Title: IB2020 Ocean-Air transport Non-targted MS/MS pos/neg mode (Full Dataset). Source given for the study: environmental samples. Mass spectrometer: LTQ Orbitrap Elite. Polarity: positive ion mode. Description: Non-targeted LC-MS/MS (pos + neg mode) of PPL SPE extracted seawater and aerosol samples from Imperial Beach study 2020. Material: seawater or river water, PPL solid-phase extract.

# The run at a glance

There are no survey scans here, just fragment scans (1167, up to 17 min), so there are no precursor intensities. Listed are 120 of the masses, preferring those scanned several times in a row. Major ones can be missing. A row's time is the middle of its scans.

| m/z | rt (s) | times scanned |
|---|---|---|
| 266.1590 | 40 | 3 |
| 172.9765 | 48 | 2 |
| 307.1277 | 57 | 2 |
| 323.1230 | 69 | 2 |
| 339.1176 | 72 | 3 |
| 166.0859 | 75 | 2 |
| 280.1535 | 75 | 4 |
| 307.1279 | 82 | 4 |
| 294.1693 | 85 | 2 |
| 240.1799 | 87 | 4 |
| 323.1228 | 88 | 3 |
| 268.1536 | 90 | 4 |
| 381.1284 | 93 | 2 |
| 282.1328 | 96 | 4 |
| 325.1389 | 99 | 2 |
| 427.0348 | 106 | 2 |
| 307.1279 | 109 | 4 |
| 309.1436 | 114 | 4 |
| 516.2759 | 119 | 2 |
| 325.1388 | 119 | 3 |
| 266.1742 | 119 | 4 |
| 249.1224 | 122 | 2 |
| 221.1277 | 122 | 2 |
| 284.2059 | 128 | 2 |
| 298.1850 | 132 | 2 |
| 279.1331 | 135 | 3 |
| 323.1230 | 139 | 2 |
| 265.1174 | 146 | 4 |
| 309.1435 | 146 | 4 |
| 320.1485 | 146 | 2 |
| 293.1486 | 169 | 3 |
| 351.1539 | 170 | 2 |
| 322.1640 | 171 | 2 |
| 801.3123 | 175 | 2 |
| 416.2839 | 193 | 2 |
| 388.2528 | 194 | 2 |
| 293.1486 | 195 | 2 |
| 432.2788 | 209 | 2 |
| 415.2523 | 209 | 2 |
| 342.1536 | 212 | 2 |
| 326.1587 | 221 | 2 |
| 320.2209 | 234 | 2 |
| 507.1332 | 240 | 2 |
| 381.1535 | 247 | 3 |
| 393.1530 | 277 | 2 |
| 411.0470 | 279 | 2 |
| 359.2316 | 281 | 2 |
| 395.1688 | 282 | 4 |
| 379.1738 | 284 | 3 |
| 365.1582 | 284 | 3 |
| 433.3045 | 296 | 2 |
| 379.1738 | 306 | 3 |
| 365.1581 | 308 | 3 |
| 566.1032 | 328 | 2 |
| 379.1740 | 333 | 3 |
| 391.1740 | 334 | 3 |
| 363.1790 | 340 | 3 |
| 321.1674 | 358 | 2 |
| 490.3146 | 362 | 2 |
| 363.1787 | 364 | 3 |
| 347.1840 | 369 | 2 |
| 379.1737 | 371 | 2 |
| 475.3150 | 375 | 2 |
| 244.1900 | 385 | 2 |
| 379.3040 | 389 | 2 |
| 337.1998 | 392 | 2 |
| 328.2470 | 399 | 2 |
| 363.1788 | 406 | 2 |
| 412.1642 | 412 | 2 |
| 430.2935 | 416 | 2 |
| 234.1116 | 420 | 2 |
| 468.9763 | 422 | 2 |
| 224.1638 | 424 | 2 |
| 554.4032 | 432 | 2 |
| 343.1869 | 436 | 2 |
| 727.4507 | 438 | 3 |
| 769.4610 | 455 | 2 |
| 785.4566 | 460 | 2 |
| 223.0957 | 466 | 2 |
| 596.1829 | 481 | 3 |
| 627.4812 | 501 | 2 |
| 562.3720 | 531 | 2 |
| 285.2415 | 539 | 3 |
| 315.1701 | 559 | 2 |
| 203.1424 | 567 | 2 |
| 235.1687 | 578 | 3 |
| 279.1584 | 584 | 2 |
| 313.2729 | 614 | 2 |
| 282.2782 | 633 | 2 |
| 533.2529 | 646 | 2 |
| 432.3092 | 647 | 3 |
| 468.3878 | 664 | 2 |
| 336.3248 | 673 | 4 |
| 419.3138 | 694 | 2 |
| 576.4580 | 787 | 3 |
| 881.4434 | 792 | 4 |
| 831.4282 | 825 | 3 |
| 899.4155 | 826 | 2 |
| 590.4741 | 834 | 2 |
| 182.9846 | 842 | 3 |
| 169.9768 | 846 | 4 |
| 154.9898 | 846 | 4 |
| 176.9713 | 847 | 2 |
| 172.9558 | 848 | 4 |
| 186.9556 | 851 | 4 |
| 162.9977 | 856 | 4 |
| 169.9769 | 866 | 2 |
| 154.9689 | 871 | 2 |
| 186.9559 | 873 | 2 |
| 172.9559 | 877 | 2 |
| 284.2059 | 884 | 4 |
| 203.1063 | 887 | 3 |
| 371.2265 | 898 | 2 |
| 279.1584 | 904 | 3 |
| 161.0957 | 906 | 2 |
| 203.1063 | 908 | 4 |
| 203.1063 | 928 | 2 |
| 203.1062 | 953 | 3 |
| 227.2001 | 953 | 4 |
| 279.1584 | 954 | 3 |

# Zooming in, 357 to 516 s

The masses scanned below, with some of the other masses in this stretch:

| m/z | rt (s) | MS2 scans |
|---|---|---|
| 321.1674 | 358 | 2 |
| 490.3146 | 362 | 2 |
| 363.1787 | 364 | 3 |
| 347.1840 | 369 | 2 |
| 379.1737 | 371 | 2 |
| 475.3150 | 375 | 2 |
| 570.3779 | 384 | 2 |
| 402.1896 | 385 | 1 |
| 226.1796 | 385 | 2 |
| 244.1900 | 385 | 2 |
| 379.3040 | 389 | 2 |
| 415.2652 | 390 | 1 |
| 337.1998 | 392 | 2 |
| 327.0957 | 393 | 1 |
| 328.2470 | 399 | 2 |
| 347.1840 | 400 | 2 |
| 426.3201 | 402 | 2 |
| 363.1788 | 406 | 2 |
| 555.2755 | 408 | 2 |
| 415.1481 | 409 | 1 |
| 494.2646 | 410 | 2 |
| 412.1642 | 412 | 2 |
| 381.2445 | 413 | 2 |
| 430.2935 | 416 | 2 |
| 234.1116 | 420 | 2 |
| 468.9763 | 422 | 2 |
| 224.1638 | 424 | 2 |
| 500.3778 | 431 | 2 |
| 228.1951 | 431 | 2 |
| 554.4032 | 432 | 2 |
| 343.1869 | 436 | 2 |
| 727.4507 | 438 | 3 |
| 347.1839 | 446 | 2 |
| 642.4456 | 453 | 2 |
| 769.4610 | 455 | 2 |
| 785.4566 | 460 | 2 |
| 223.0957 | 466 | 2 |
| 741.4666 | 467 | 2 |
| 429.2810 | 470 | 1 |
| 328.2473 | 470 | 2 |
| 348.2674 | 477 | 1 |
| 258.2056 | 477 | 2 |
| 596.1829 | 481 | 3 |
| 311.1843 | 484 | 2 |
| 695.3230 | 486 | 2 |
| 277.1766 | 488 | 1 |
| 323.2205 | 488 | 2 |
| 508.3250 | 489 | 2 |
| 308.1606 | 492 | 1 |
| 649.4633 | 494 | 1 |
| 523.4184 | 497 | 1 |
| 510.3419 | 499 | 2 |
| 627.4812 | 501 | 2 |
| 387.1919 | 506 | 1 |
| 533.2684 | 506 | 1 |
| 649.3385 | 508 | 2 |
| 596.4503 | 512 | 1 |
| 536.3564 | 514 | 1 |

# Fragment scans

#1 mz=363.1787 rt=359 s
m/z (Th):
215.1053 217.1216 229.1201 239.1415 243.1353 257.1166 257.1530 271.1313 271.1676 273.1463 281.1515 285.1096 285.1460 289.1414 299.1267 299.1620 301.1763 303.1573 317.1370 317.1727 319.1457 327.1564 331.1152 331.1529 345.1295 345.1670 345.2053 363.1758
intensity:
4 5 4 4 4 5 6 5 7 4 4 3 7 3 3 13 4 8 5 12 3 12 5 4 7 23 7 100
Likely formula C20H26O6 ([M+H]+, ion C20H27O6+). Confidence 0.96.

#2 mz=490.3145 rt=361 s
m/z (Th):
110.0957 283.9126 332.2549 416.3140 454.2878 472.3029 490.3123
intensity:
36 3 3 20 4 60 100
Assigned product ions: 472.3029 C28H42NO5+, 110.0957 C7H12N+. The ion is C28H44NO6+. Confidence 1.00.
Candidates for C28H43NO6 [M+H]+, with the chance of each:
- Borrelidin, CC1CC(C)CC(C)C(O)C(C#N)=CC=CCC(C2CCCC2C(=O)O)OC(=O)CC(O)C(C)C1 0.14
- something else 0.86

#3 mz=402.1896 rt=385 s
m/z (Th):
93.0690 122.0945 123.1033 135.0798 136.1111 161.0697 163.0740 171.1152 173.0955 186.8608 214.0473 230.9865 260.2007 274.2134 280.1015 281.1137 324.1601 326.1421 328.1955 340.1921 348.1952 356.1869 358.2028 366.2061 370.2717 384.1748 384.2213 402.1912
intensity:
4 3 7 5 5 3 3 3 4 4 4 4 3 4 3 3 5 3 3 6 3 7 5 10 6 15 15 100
Fragments with one fitting formula: 171.1152 C13H15+, 136.1111 C9H14N+, 135.0798 C9H11O+, 93.0690 C7H9+.

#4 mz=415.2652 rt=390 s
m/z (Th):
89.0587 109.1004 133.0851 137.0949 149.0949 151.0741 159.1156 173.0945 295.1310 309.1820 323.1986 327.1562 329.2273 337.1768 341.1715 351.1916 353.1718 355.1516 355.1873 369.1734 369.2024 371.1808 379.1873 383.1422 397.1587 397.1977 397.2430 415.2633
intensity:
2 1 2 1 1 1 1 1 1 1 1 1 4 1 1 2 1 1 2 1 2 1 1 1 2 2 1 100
Fragments with one fitting formula: 149.0949 C10H13O+, 137.0949 C9H13O+, 133.0851 C6H13O3+, 109.1004 C8H13+, 89.0587 C4H9O2+. Possible markers: 133.0851 (polyethylene glycol unit), 89.0587 (polyethylene glycol unit).

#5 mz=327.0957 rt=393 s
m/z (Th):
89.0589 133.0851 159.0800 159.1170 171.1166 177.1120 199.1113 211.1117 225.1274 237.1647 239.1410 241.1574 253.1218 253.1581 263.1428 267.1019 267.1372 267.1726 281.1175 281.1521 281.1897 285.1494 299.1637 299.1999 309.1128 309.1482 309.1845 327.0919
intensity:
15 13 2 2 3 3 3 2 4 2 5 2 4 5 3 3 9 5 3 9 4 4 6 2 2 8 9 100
Fragments with one fitting formula: 133.0851 C6H13O3+, 89.0589 C4H9O2+. Possible markers: 133.0851 (polyethylene glycol unit), 89.0589 (polyethylene glycol unit).

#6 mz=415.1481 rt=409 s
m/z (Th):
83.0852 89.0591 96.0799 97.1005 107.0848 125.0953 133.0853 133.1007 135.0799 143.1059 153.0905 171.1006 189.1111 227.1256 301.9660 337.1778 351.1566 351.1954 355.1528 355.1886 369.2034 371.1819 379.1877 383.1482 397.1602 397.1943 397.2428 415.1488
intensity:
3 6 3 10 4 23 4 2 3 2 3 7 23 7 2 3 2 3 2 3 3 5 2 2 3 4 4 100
Ranked ion formulas (unconfirmed): C21H23N2O7+, score 0.10. Fragments with one fitting formula: 171.1006 C9H15O3+, 133.0853 C6H13O3+, 125.0953 C8H13O+, 97.1005 C7H13+, 89.0591 C4H9O2+. Possible markers: 133.0853 (polyethylene glycol unit), 89.0591 (polyethylene glycol unit).

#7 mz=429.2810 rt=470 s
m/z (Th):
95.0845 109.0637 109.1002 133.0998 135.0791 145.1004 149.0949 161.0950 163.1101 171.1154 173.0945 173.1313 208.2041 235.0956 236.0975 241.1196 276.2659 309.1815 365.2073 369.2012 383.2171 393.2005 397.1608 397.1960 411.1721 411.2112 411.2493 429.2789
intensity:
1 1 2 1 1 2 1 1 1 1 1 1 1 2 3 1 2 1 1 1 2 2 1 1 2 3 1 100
Tentative composition C21H42NaO7+. This ion alone may not settle the call.

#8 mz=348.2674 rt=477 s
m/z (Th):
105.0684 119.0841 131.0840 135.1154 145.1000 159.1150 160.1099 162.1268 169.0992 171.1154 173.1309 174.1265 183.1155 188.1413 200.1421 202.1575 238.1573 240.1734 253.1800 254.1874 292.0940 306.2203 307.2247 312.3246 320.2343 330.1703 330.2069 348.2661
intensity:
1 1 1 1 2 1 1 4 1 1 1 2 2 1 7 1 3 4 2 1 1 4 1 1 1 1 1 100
Assigned product ions: 240.1734 C17H22N+, 200.1421 C14H18N+. Tentative composition C25H34N+. Confidence 0.65.

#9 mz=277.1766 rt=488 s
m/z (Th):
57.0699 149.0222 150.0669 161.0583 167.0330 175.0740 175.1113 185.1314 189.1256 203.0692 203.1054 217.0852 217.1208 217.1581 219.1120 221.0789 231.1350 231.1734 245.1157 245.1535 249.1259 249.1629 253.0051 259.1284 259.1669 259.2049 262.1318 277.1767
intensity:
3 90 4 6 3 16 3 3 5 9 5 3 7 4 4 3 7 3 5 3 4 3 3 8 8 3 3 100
The ion is C15H26NaO3+. This ion alone may not settle the call.

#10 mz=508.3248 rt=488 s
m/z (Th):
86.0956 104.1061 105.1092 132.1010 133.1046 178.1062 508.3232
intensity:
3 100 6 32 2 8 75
[M+H]+ of C28H45NO7; probably CCC=CCC=CCC=CCC=CCC=CCC(=O)OCC(O)COC(OCC[N+](C)(C)C)C(=O)[O-] or a near isomer. Confidence 0.71.

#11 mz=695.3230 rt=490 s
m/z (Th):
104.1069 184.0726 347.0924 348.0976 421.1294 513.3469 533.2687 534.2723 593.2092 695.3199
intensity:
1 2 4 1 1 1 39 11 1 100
Assigned ions: 533.2687 C27H42NaO9+, 347.0924 C12H20NaO10+. Tentative composition C33H52NaO14+.

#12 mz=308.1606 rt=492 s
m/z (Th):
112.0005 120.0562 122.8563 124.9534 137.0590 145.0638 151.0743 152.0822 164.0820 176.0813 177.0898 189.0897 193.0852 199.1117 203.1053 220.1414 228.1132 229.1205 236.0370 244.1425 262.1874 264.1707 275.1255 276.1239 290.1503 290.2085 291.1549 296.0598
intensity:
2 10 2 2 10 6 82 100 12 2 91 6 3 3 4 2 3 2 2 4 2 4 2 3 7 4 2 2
Fragments with one fitting formula: 151.0743 C9H11O2+, 137.0590 C8H9O2+.

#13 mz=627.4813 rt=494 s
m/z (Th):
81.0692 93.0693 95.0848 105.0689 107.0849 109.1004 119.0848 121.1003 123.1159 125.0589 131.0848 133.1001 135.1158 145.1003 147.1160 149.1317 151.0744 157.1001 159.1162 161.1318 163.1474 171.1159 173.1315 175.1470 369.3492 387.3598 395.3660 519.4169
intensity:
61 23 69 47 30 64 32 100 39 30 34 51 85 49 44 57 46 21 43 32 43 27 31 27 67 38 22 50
Likely formula C36H66O8 ([M+H]+, ion C36H67O8+). Confidence 0.83.

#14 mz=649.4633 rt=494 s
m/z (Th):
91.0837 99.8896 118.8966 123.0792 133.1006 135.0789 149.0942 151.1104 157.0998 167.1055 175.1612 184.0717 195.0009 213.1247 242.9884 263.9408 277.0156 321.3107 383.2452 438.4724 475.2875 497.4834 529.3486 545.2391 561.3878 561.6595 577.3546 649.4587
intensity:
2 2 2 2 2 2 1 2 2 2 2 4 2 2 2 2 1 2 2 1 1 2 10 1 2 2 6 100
Fragments with one fitting formula: 167.1055 C10H15O2+, 157.0998 C12H13+, 151.1104 C10H15O+, 133.1006 C10H13+, 123.0792 C8H11O+.

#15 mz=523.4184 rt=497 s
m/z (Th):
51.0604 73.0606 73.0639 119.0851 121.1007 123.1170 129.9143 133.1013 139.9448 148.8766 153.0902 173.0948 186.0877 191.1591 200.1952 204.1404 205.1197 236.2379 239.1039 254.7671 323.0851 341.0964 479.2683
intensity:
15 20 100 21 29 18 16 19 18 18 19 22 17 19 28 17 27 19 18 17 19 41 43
Fragments with one fitting formula: 153.0902 C9H13O2+, 121.1007 C9H13+, 119.0851 C9H11+, 73.0639 C4H9O+.

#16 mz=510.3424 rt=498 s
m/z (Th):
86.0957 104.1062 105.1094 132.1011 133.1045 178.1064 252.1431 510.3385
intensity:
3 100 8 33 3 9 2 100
[M+H]+ of C28H47NO7; probably LDGCC 18:4, CCC=CCC=CCC=CCC=CCCCCC(=O)OCC(O)COC(OCC[N+](C)(C)C)C(=O)[O-] or a near isomer. Confidence 0.77.

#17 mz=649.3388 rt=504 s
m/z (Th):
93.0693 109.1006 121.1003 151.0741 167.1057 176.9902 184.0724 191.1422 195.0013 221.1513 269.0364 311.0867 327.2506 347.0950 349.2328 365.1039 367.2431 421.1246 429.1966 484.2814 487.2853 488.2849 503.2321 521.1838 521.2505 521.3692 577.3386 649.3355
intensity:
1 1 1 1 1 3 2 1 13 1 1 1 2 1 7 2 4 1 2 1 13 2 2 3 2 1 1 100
Likely formula C29H54O14 ([M+Na]+, ion C29H54NaO14+). Confidence 0.72.

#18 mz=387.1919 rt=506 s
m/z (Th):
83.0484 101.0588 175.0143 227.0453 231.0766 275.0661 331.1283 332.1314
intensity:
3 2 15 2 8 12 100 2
Tentative composition C21H32KO4+. This ion alone may not settle the call. Confidence 0.68.

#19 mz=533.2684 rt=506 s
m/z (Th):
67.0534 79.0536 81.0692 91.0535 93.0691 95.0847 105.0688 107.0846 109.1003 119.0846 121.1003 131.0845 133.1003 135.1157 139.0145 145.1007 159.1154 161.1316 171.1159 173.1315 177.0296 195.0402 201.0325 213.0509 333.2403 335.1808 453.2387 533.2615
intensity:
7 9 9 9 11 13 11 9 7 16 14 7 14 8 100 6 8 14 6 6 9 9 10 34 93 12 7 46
Ranked ion formulas (unconfirmed): C26H46O7PS+, score 0.08. Fragments with one fitting formula: 161.1316 C12H17+, 133.1003 C10H13+, 121.1003 C9H13+, 119.0846 C9H11+, 95.0847 C7H11+.

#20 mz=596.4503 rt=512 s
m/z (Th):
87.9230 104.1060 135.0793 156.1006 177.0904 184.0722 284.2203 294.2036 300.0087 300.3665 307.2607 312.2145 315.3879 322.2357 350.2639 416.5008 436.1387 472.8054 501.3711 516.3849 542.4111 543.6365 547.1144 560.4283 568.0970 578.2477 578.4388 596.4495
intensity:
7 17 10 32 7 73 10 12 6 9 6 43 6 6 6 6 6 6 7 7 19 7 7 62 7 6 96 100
Neutral losses: H2O to 578.4388, 2 H2O to 560.4283. Fragments with one fitting formula: 156.1006 C8H14NO2+, 135.0793 C9H11O+, 104.1060 C5H14NO+. Possible markers: 104.1060 (choline).

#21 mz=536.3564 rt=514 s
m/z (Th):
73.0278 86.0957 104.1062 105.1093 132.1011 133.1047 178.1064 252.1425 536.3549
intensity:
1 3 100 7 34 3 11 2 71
[M+H]+ of C30H49NO7; a weak lead is LDGCC 20:5, CCC=CCC=CCC=CCC=CCC=CCCCC(=O)OCC(O)COC(OCC[N+](C)(C)C)C(=O)[O-] or something close to it. A better scan would help confirm this. Confidence 0.54.
Candidates for C30H49NO7 [M+H]+, with the chance of each:
- LDGCC 20:5, CCC=CCC=CCC=CCC=CCC=CCCCC(=O)OCC(O)COC(OCC[N+](C)(C)C)C(=O)[O-] 0.11
- something else 0.89

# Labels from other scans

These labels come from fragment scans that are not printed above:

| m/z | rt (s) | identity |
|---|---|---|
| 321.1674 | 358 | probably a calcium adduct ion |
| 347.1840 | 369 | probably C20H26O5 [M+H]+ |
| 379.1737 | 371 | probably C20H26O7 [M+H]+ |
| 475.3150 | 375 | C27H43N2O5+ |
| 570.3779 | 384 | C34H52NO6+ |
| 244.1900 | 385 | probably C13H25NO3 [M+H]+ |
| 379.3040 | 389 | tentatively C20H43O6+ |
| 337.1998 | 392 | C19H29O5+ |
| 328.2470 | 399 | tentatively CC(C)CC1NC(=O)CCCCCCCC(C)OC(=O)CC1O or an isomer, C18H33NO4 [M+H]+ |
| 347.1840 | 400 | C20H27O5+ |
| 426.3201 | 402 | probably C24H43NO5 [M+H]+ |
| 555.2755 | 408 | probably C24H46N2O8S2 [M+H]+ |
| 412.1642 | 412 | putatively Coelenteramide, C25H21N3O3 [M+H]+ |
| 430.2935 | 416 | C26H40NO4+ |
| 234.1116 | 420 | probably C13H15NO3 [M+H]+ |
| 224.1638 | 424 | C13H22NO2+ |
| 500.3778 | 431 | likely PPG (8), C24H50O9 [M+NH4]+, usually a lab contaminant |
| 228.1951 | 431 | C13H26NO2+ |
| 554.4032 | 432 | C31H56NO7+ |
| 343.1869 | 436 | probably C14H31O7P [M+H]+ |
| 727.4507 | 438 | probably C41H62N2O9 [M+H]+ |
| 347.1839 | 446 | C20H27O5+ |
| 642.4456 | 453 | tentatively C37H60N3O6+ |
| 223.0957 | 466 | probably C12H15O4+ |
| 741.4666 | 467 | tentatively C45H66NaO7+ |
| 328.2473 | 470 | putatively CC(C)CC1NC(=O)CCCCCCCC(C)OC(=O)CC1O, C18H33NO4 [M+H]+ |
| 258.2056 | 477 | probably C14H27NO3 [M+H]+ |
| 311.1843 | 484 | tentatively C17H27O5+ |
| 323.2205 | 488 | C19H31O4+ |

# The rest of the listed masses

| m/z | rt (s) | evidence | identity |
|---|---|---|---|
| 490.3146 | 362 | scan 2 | C28H44NO6+ |
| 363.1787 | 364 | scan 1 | probably C20H26O6 [M+H]+ |
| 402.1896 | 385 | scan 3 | unassigned |
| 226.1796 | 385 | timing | probably [M+H-H2O]+ of the molecule that gives 244.1900 (C13H25NO3) |
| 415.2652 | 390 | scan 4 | unassigned |
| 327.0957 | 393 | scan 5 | unassigned |
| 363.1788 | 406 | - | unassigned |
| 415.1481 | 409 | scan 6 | unassigned |
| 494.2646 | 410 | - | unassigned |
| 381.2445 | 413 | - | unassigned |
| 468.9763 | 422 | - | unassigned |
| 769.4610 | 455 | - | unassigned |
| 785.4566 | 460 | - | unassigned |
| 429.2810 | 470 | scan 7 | tentatively C21H42NaO7+ |
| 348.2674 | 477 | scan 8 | tentatively C25H34N+ |
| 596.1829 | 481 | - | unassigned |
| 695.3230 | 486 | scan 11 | tentatively C33H52NaO14+ |
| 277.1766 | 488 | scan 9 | probably C15H26NaO3+ |
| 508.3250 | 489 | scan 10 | likely CCC=CCC=CCC=CCC=CCC=CCC(=O)OCC(O)COC(OCC[N+](C)(C)C)C(=O)[O-] or an isomer, C28H45NO7 [M+H]+ |
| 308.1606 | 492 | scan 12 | unassigned |
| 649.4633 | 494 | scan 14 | unassigned |
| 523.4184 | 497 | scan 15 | unassigned |
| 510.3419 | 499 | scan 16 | likely LDGCC 18:4 or an isomer, C28H47NO7 [M+H]+ |
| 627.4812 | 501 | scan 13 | probably C36H66O8 [M+H]+ |
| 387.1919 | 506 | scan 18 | tentatively C21H32KO4+ |
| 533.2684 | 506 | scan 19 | unassigned |
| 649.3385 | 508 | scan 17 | probably C29H54O14 [M+Na]+ |
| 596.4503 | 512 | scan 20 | unassigned |
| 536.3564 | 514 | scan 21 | tentatively LDGCC 20:5 or an isomer, C30H49NO7 [M+H]+ |

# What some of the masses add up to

- At 385 s, 2 masses probably come from one molecule, C13H25NO3: 244.1900 [M+H]+ and 226.1796 [M+H-H2O]+.